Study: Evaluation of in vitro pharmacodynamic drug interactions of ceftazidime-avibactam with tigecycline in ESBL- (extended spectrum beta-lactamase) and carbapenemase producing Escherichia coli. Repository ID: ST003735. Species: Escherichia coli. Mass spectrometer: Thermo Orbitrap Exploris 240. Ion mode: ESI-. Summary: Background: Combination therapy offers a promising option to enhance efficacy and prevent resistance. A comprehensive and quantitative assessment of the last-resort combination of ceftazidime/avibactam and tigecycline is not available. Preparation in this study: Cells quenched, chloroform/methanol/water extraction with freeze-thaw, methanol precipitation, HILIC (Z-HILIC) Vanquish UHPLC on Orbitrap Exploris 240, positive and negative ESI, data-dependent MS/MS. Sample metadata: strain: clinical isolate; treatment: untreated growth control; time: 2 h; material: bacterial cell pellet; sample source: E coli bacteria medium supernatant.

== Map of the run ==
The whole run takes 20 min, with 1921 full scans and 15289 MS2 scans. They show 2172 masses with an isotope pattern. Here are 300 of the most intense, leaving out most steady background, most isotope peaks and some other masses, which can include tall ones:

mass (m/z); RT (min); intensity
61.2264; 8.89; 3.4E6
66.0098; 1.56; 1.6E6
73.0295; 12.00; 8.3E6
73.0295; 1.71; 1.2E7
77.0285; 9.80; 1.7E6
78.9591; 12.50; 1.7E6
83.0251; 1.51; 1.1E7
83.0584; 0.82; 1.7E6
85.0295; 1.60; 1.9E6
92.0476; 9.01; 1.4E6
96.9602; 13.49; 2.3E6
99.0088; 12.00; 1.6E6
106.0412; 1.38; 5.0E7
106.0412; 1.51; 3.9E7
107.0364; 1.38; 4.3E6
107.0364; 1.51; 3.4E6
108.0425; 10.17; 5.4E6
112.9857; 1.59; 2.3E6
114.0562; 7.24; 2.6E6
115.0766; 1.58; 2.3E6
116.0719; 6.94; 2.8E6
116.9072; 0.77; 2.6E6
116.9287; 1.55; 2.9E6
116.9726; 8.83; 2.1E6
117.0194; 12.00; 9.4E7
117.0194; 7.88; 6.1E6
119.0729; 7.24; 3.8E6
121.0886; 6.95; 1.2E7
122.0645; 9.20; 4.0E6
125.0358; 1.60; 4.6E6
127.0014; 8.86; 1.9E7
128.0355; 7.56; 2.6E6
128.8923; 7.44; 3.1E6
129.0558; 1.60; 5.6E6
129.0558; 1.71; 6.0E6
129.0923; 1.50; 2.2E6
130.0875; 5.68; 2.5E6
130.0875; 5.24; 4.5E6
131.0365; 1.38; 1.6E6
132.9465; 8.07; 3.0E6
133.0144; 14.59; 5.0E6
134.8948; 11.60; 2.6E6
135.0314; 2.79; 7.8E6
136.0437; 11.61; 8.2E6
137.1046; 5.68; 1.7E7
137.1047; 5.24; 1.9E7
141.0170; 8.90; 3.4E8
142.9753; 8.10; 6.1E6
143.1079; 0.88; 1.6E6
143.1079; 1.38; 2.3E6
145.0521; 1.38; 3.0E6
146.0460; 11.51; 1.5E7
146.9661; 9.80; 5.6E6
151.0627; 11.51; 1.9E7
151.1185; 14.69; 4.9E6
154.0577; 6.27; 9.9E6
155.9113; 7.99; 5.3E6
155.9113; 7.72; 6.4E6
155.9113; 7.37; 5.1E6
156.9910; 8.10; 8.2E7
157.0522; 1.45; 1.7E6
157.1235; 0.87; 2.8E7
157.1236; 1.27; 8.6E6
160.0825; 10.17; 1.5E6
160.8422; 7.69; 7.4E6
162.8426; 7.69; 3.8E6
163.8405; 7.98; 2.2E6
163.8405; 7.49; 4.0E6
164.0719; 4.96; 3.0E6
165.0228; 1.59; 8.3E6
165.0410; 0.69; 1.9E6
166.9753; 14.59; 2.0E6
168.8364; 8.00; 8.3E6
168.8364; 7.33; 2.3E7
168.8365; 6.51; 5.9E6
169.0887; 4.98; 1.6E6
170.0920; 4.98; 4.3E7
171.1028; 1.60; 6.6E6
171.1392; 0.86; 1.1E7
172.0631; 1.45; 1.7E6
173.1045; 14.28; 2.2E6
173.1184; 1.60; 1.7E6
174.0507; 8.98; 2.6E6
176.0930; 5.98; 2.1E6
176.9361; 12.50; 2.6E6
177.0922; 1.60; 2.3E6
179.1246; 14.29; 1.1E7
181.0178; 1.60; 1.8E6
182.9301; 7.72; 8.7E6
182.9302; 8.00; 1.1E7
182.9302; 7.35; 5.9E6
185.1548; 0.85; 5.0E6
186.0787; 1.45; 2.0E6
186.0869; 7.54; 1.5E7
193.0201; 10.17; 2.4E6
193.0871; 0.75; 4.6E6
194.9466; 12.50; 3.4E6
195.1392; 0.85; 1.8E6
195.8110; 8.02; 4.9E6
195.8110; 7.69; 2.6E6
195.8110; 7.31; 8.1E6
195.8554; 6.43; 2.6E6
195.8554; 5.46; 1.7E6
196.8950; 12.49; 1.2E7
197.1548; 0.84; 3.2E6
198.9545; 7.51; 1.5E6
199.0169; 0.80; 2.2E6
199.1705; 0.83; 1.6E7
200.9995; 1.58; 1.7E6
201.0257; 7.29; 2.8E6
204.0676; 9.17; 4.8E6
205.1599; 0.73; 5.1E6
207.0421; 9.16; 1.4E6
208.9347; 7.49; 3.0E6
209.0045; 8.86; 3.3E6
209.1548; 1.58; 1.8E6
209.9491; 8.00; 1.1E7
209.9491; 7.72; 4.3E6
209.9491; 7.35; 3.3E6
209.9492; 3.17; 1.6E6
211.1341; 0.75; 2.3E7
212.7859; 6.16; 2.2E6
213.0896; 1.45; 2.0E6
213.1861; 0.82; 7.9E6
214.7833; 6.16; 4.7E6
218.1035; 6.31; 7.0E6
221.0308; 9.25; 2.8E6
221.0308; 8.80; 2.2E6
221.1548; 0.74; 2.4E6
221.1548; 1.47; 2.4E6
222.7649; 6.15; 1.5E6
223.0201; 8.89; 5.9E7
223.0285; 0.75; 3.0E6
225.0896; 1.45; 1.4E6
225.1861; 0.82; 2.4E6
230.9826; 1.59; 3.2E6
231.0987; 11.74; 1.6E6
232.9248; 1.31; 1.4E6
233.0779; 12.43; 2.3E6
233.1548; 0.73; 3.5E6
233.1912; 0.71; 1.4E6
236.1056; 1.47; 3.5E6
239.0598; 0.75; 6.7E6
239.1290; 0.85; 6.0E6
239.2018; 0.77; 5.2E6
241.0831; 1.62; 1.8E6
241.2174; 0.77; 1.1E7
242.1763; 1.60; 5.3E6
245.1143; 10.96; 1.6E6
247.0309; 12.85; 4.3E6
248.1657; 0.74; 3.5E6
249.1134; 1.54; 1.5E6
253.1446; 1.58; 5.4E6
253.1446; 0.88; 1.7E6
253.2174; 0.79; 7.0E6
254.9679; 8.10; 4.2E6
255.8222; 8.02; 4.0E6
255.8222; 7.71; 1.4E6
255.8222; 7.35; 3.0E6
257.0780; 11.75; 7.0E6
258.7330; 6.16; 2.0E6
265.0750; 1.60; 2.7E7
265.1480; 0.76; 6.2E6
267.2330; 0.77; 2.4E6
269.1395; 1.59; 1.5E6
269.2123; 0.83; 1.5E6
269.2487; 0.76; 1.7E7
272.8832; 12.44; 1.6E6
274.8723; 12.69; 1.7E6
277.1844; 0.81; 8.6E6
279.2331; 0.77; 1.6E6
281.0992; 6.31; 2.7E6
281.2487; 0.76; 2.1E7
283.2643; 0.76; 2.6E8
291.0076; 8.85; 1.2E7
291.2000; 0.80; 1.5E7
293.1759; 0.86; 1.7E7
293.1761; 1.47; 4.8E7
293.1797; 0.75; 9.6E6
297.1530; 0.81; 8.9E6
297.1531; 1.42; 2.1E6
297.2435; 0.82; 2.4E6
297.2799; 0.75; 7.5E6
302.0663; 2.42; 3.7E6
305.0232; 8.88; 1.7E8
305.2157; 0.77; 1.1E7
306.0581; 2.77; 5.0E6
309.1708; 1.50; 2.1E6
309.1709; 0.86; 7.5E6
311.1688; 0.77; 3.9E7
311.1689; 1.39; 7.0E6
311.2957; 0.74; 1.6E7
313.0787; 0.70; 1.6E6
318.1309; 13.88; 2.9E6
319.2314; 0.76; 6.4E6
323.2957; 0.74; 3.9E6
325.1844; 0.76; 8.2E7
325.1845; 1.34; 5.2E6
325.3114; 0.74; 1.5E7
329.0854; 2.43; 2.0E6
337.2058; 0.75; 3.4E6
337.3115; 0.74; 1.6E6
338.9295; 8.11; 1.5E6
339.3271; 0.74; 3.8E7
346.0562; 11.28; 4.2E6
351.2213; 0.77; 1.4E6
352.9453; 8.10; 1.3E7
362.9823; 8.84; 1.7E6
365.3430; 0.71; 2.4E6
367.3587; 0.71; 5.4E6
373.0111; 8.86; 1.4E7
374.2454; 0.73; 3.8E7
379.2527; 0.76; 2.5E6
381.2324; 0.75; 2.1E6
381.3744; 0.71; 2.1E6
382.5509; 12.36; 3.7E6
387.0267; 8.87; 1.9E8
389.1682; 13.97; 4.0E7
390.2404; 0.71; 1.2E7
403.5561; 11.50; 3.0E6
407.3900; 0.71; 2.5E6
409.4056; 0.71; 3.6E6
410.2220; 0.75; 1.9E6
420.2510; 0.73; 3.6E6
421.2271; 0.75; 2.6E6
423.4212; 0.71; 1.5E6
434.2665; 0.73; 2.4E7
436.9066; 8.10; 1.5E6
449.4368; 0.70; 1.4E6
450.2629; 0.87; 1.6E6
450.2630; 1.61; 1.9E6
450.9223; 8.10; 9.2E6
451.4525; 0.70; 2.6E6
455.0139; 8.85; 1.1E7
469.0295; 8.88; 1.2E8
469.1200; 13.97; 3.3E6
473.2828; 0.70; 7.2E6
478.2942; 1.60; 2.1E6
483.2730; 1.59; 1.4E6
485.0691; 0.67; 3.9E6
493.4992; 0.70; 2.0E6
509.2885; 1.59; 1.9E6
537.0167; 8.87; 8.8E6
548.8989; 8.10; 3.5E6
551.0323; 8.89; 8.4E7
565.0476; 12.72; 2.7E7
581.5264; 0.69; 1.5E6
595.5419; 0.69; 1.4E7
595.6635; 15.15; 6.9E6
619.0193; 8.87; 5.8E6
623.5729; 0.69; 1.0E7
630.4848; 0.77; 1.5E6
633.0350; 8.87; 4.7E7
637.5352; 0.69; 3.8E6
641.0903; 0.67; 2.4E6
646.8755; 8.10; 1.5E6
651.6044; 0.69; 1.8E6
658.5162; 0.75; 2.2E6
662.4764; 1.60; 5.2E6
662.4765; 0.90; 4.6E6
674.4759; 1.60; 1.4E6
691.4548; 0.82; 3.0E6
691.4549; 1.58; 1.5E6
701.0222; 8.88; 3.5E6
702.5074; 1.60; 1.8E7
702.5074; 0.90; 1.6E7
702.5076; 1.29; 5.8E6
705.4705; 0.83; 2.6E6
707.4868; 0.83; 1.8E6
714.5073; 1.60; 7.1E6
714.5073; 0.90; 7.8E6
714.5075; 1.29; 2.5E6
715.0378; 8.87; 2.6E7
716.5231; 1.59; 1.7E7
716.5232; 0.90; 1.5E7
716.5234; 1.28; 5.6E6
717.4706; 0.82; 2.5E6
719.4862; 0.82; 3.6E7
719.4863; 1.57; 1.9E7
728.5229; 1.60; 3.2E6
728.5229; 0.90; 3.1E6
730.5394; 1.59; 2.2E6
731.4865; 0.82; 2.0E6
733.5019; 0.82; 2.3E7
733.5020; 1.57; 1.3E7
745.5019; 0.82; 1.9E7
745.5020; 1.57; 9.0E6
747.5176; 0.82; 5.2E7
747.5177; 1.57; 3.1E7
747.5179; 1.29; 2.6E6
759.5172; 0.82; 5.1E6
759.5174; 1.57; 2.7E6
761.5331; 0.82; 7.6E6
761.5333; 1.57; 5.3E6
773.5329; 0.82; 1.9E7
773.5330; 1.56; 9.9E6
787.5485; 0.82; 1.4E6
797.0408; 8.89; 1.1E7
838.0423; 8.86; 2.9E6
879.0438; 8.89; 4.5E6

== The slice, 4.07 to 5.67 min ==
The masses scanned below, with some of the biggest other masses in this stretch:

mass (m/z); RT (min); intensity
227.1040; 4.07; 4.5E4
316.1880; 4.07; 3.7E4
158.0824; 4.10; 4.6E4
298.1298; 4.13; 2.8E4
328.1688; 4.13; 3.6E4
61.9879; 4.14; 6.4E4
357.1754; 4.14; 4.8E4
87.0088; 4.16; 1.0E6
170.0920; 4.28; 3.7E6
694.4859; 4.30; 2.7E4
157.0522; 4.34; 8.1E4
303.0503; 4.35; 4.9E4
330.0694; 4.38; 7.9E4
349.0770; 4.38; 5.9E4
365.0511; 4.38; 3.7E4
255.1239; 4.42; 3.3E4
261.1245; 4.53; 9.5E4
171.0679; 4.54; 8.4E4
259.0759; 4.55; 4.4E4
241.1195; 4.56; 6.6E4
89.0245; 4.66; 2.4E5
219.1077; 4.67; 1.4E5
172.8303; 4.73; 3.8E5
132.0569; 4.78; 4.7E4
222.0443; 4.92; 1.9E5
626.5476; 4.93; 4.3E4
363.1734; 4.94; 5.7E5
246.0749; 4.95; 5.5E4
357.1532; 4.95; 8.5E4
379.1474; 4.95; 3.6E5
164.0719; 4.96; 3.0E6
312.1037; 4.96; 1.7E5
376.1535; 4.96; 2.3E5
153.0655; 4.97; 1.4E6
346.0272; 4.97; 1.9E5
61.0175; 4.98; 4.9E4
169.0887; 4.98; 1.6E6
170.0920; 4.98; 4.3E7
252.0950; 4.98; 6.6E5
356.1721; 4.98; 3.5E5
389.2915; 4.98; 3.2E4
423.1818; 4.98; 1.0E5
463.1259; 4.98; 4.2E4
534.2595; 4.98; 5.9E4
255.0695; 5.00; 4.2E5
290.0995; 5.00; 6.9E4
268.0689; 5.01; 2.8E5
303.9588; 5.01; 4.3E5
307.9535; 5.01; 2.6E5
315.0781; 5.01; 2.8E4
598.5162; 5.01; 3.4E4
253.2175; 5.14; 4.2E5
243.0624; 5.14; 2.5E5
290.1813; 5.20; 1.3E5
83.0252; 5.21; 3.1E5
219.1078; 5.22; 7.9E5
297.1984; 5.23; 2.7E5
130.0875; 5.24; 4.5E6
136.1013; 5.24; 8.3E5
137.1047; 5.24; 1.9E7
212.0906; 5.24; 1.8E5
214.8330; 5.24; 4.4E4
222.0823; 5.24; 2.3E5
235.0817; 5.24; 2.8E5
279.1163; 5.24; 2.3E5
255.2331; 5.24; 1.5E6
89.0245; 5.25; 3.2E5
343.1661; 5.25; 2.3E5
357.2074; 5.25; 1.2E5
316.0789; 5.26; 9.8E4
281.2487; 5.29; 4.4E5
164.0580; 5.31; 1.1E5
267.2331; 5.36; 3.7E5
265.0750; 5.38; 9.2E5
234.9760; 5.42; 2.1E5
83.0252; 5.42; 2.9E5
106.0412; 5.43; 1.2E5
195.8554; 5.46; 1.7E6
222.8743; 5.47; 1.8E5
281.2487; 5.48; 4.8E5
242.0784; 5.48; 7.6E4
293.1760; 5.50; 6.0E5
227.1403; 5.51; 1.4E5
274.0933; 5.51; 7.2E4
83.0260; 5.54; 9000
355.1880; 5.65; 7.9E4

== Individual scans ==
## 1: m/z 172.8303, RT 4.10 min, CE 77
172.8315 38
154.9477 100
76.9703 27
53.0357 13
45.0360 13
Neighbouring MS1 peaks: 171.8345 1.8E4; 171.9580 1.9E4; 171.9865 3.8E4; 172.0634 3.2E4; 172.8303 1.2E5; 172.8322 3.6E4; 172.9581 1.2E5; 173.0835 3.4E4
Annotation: Likely inorganic or metal-containing ion. This scan alone may not settle the call. The spectrum may be mixed.

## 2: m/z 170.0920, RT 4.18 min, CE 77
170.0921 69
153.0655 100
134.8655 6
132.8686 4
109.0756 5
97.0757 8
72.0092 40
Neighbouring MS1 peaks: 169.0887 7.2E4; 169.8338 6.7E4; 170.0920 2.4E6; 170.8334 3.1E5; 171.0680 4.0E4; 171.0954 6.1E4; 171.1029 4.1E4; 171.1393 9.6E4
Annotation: Mass differences fit NH3 to 153.0655. Formula: undetermined. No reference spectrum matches.

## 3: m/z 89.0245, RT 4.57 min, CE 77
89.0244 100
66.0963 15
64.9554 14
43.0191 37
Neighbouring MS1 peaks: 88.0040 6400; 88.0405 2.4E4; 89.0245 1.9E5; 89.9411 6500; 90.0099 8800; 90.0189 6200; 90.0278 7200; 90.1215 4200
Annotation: The ion is C3H5O3-.
Assigned peaks: 43.0191 C2H3O- (CH2O2 lost) | 89.0244 precursor

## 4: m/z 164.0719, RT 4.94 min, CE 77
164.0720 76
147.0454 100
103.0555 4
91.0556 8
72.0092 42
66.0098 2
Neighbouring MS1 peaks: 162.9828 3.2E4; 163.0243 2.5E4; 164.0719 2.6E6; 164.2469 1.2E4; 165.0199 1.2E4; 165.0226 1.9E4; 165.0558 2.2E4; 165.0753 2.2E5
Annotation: Phenylalanine, NC(Cc1ccccc1)C(=O)O; C9H11NO2, [M-H]-. No standard was run. Likely class: Carboxylic acids and derivatives.
Assigned peaks: 72.0092 C2H2NO2- (C7H8 lost) | 91.0556 C7H7- (C2H3NO2 lost) | 103.0555 C8H7- (CH3NO2 lost) | 147.0454 C9H7O2- (NH3 lost) | 164.0720 precursor
Structure candidates for C9H11NO2 [M-H]-, most likely first: Phenylalanine, NC(Cc1ccccc1)C(=O)O 97% | something else 3%

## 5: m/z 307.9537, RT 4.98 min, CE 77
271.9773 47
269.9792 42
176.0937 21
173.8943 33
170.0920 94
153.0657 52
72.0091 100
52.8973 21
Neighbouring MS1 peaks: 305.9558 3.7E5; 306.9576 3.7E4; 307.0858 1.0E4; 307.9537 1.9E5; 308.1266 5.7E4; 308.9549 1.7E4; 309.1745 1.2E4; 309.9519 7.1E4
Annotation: Mass differences fit HCl to 271.9773. Formula: undetermined. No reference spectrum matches.

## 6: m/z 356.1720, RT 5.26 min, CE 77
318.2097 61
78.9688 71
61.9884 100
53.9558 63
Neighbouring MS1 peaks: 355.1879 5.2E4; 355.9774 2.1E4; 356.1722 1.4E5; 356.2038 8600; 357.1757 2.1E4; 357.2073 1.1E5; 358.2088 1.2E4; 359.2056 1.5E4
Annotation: Best ion formula, uncertain: C17H26NO7-. This scan alone may not settle the call. Some main peaks are unassigned, so the spectrum may be mixed.

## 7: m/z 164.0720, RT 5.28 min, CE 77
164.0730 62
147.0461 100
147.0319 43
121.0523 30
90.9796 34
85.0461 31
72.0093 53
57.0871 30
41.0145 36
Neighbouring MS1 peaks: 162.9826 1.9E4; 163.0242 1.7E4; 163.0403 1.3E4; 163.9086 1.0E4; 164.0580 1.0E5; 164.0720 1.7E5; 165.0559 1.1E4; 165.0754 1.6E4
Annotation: The ion is C9H10NO2-. This scan alone may not settle the call.

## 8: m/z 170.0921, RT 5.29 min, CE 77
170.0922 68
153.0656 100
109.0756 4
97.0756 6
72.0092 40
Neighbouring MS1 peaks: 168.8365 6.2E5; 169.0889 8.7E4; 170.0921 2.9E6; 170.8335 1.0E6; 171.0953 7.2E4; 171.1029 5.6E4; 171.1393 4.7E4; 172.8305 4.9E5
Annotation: Mass differences fit NH3 to 153.0656. Formula: undetermined. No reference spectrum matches.

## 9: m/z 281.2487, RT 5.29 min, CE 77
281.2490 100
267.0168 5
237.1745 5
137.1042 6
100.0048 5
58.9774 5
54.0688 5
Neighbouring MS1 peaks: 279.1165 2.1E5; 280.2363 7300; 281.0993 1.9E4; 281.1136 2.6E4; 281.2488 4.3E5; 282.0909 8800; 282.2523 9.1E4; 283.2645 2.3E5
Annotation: Best ion formula, uncertain: C18H33O2-.

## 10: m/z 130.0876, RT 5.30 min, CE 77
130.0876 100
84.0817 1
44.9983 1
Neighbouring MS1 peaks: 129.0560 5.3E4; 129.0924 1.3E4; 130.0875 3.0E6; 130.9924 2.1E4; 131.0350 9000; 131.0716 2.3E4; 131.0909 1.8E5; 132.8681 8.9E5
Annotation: The ion is C6H12NO2-. Likely class: Carboxylic acids and derivatives. This scan alone may not settle the call.
Assigned peaks: 44.9983 CHO2- (C5H11N lost) | 84.0817 C5H10N- (CH2O2 lost) | 130.0876 precursor

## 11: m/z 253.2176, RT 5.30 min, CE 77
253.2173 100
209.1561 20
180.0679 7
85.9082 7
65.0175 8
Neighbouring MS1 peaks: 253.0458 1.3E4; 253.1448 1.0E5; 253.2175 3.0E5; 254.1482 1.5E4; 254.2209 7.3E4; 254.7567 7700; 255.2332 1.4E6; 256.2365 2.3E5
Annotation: Likely formula C16H30O2 ([M-H]-, ion C16H29O2-).

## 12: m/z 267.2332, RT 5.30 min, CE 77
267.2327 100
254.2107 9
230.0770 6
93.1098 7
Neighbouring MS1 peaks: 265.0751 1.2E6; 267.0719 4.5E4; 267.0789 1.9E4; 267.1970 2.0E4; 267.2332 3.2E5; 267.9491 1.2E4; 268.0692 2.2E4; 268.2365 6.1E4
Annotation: Best ion formula, uncertain: C17H31O2-.

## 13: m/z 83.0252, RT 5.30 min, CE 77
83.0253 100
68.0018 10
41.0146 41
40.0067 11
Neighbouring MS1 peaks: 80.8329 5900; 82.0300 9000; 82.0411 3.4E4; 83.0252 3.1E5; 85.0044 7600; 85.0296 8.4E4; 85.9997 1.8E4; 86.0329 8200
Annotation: Likely formula C3H4N2O ([M-H]-, ion C3H3N2O-).
Assigned peaks: 68.0018 C2N2O-• | 83.0253 precursor
Structure candidates for C3H4N2O [M-H]-, most likely first: N-cyanoacetamide, CC(=O)NC#N 43% | something else 57%

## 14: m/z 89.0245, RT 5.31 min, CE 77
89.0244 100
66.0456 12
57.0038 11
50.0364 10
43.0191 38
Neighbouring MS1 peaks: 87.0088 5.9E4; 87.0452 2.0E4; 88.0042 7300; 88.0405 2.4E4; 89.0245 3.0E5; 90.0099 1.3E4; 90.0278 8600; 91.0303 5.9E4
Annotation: The ion is C3H5O3-.
Assigned peaks: 43.0191 C2H3O- (CH2O2 lost) | 89.0244 precursor

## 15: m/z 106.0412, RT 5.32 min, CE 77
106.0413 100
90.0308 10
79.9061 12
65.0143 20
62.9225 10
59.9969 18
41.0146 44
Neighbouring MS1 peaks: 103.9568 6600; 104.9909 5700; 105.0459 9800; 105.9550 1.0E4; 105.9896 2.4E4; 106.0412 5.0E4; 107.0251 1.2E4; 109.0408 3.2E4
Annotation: Likely formula C5H5N3 ([M-H]-, ion C5H4N3-). This scan alone may not settle the call.
Assigned peaks: 65.0143 C3HN2- (C2H3N lost) | 106.0413 precursor

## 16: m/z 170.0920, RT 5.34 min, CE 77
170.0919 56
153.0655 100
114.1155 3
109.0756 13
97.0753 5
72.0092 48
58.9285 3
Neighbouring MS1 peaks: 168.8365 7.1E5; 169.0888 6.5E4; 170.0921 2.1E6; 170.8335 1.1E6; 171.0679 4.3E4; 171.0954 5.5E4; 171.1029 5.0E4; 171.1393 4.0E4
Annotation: Mass differences fit NH3 to 153.0655. Formula: undetermined. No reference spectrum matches.

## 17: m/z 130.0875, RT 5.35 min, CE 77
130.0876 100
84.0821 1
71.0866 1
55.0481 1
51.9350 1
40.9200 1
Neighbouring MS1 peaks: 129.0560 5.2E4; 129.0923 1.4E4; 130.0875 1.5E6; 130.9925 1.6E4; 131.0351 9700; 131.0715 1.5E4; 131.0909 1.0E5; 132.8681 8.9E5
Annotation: The ion is C6H12NO2-.

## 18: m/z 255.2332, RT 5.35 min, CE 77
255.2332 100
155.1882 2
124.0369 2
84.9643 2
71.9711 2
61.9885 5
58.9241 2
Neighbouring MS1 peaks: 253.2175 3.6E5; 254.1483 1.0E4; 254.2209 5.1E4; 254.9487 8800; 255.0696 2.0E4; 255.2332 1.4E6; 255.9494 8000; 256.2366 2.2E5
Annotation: Best ion formula, uncertain: C16H31O2-.

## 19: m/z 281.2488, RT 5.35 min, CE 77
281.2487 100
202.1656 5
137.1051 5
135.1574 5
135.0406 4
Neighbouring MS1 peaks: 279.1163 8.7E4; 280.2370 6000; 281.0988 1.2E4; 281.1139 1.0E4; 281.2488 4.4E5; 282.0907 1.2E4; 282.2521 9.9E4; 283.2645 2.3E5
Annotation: The ion is C18H33O2-.

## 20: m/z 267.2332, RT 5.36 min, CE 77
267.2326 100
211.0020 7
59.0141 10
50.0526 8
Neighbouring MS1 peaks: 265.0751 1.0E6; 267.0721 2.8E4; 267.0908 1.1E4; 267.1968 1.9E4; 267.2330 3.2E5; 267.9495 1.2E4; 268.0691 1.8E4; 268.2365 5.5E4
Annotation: Best ion formula, uncertain: C17H31O2-.

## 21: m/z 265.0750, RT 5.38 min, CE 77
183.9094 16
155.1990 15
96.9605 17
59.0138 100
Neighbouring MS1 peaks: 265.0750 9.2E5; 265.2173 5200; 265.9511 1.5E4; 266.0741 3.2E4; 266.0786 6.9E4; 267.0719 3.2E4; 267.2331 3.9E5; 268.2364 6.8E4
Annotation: Best ion formula, uncertain: C10H17O6S-.
Assigned peaks: 59.0138 C2H3O2- | 96.9605 HO4S-

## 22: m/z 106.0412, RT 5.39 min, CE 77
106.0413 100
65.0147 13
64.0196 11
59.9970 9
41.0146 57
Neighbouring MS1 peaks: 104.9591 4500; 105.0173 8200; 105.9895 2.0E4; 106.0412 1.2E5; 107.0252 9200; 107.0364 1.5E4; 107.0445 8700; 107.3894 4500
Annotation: Likely formula C5H5N3 ([M-H]-, ion C5H4N3-).
Assigned peaks: 64.0196 C4H2N- (CH2N2 lost) | 65.0147 C3HN2- (C2H3N lost) | 106.0413 precursor
Structure candidates for C5H5N3 [M-H]-, most likely first: 5-ethynyl-1H-imidazol-2-amine, C#Cc1cnc(N)[nH]1 11% | CC(CC#N)=NC#N (in silico) 4% | something else 85%

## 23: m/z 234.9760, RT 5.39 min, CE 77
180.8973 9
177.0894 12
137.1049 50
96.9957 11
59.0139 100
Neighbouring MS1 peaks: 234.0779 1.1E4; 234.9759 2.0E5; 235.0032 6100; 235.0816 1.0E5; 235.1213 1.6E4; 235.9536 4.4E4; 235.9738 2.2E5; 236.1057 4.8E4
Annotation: Likely inorganic or metal-containing ion. This scan alone may not settle the call.

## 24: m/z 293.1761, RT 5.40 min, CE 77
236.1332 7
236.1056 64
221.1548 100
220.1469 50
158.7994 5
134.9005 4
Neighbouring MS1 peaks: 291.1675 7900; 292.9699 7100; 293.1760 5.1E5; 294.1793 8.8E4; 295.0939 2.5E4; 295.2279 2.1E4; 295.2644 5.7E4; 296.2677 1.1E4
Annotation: Candidate ion formulas, none certain: C17H25O4-, score 0.87. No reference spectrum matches.

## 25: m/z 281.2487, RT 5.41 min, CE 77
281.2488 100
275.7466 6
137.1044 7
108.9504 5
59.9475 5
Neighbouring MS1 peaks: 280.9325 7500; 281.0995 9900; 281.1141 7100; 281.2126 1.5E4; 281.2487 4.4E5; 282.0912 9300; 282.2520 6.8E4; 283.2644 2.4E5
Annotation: The ion is C18H33O2-.

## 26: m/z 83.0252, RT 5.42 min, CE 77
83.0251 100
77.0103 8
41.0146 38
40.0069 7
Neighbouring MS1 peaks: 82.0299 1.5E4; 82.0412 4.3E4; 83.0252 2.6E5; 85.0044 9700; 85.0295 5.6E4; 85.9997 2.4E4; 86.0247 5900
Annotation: Likely formula C3H4N2O ([M-H]-, ion C3H3N2O-).
Structure candidates for C3H4N2O [M-H]-, most likely first: N-cyanoacetamide, CC(=O)NC#N 43% | something else 57%

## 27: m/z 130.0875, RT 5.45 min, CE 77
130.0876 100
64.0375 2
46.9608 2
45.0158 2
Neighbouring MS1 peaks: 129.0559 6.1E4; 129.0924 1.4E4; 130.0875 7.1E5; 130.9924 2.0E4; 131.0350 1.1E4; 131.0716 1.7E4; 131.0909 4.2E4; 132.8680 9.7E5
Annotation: The ion is C6H12NO2-.

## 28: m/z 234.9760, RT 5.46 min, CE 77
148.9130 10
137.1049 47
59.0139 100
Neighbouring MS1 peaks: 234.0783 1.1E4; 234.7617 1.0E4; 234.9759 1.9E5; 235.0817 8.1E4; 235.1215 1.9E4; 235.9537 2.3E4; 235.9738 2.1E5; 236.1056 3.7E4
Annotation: Likely inorganic or metal-containing ion. This scan alone may not settle the call.

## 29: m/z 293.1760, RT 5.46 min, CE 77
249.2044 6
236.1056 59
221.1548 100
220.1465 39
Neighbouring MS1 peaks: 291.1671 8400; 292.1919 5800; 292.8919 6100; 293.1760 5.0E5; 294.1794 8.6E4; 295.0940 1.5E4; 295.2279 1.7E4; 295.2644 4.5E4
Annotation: Likely formula C17H26O4 ([M-H]-, ion C17H25O4-).
Assigned peaks: 220.1465 C14H20O2-• | 221.1548 C14H21O2- (C3H4O2 lost) | 236.1056 C13H16O4-•
Structure candidates for C17H26O4 [M-H]-, most likely first: CC(C)(C)C1=CC(O)(CCC(=O)O)C=C(C(C)(C)C)C1=O 36% | CCOC(=O)C1=CC(O)(C(C)(C)C)C(=O)C(C(C)(C)C)=C1 4% | (3,5-ditert-butyl-4-hydroxyphenyl) 3-hydroxypropanoate, CC(C)(C)c1cc(OC(=O)CCO)cc(C(C)(C)C)c1O 4% | something else 56%

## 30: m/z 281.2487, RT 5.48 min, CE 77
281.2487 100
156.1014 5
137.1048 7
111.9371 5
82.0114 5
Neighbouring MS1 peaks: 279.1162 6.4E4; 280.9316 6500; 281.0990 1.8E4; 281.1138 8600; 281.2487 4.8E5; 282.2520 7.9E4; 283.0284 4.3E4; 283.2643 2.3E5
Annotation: The ion is C18H33O2-.

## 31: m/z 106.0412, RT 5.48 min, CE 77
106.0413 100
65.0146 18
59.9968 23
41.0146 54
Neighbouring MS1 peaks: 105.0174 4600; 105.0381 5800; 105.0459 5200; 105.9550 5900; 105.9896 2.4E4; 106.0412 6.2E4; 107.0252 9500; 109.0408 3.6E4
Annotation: Likely formula C5H5N3 ([M-H]-, ion C5H4N3-).
Assigned peaks: 65.0146 C3HN2- (C2H3N lost) | 106.0413 precursor

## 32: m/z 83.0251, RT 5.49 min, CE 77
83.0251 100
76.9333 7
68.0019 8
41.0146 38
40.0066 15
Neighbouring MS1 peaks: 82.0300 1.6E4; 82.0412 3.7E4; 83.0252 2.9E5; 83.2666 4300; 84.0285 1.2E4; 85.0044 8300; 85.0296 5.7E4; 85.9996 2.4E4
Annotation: Likely formula C3H4N2O ([M-H]-, ion C3H3N2O-).
Assigned peaks: 68.0019 C2N2O-• | 83.0251 precursor
Structure candidates for C3H4N2O [M-H]-, most likely first: N-cyanoacetamide, CC(=O)NC#N 43% | something else 57%

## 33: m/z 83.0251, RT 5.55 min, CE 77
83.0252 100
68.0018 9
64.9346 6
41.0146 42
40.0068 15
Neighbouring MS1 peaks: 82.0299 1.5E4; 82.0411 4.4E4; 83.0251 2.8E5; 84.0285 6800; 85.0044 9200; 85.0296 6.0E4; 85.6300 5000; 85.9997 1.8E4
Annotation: Likely formula C3H4N2O ([M-H]-, ion C3H3N2O-).
Assigned peaks: 68.0018 C2N2O-• | 83.0252 precursor
Structure candidates for C3H4N2O [M-H]-, most likely first: N-cyanoacetamide, CC(=O)NC#N 43% | something else 57%

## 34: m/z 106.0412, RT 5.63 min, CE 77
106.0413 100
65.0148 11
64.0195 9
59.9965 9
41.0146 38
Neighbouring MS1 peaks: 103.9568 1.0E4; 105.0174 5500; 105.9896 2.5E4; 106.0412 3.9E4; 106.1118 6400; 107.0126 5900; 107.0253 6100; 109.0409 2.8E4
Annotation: The ion is C5H4N3-.
Assigned peaks: 64.0195 C4H2N- (CH2N2 lost) | 65.0148 C3HN2- (C2H3N lost) | 106.0413 precursor

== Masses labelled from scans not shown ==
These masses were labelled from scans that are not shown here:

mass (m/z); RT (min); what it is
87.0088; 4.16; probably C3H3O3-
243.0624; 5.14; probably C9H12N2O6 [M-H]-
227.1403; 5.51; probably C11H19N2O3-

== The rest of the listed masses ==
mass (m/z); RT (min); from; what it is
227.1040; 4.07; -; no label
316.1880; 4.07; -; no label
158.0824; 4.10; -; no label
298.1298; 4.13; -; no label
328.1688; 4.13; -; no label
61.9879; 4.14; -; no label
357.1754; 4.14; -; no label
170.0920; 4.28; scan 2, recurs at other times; no label (perhaps background, or a peak's tail)
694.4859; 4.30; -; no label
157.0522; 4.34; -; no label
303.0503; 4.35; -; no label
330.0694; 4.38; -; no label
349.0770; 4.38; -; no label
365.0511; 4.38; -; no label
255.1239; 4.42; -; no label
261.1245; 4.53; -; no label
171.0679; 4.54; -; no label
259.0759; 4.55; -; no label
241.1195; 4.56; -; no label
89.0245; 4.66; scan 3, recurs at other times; C3H5O3- (perhaps background, or a peak's tail)
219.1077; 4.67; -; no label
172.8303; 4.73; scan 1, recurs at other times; probably an inorganic or metal-containing ion (perhaps background, or a peak's tail)
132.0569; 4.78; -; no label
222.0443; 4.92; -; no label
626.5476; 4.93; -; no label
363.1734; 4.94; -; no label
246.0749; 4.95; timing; probably [M-H+CH3COONa]- of the molecule that gives 164.0719 (Phenylalanine)
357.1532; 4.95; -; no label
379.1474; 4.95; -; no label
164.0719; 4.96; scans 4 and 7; Phenylalanine, C9H11NO2 [M-H]-
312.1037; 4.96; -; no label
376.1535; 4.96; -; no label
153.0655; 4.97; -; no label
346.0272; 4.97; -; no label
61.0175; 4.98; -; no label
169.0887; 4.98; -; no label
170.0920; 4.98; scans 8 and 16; no label
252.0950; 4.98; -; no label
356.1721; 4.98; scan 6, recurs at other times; tentatively C17H26NO7- (the spectrum may be mixed) (perhaps background, or a peak's tail)
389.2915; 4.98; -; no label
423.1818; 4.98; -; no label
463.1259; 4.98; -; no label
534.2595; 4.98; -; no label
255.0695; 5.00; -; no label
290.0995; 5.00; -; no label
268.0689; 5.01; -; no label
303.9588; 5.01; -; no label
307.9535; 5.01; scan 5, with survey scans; probably an isotope peak of 305.9558
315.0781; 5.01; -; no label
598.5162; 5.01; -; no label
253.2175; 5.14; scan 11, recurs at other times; probably C16H30O2 [M-H]- (perhaps background, or a peak's tail)
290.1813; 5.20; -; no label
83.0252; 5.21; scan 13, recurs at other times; probably C3H4N2O [M-H]- (perhaps background, or a peak's tail)
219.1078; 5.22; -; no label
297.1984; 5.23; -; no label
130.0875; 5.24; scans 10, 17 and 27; probably C6H12NO2-
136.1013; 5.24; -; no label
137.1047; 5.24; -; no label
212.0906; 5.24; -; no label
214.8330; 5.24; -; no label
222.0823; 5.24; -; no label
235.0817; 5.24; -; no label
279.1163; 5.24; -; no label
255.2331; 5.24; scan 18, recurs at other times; tentatively C16H31O2- (perhaps background, or a peak's tail)
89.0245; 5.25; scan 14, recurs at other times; C3H5O3- (perhaps background, or a peak's tail)
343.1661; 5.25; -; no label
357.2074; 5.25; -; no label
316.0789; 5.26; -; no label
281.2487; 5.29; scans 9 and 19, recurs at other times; tentatively C18H33O2- (perhaps background, or a peak's tail)
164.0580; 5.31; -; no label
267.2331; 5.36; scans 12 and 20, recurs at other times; tentatively C17H31O2- (perhaps background, or a peak's tail)
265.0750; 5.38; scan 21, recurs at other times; tentatively C10H17O6S- (perhaps background, or a peak's tail)
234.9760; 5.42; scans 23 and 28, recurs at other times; probably an inorganic or metal-containing ion (perhaps background, or a peak's tail)
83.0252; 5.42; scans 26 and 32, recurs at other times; probably C3H4N2O [M-H]- (perhaps background, or a peak's tail)
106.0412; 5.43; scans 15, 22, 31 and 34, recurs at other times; probably C5H5N3 [M-H]- (perhaps background, or a peak's tail)
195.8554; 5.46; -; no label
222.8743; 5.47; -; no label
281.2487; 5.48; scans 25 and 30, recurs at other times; probably C18H33O2- (perhaps background, or a peak's tail)
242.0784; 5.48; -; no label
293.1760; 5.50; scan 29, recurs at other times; probably C17H26O4 [M-H]- (perhaps background, or a peak's tail)
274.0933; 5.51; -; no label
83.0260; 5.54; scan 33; probably C3H4N2O [M-H]-
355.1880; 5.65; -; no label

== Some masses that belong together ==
- At 4.96 min, 2 masses probably come from one molecule, Phenylalanine (C9H11NO2): 164.0719 [M-H]- and 246.0749 [M-H+CH3COONa]-.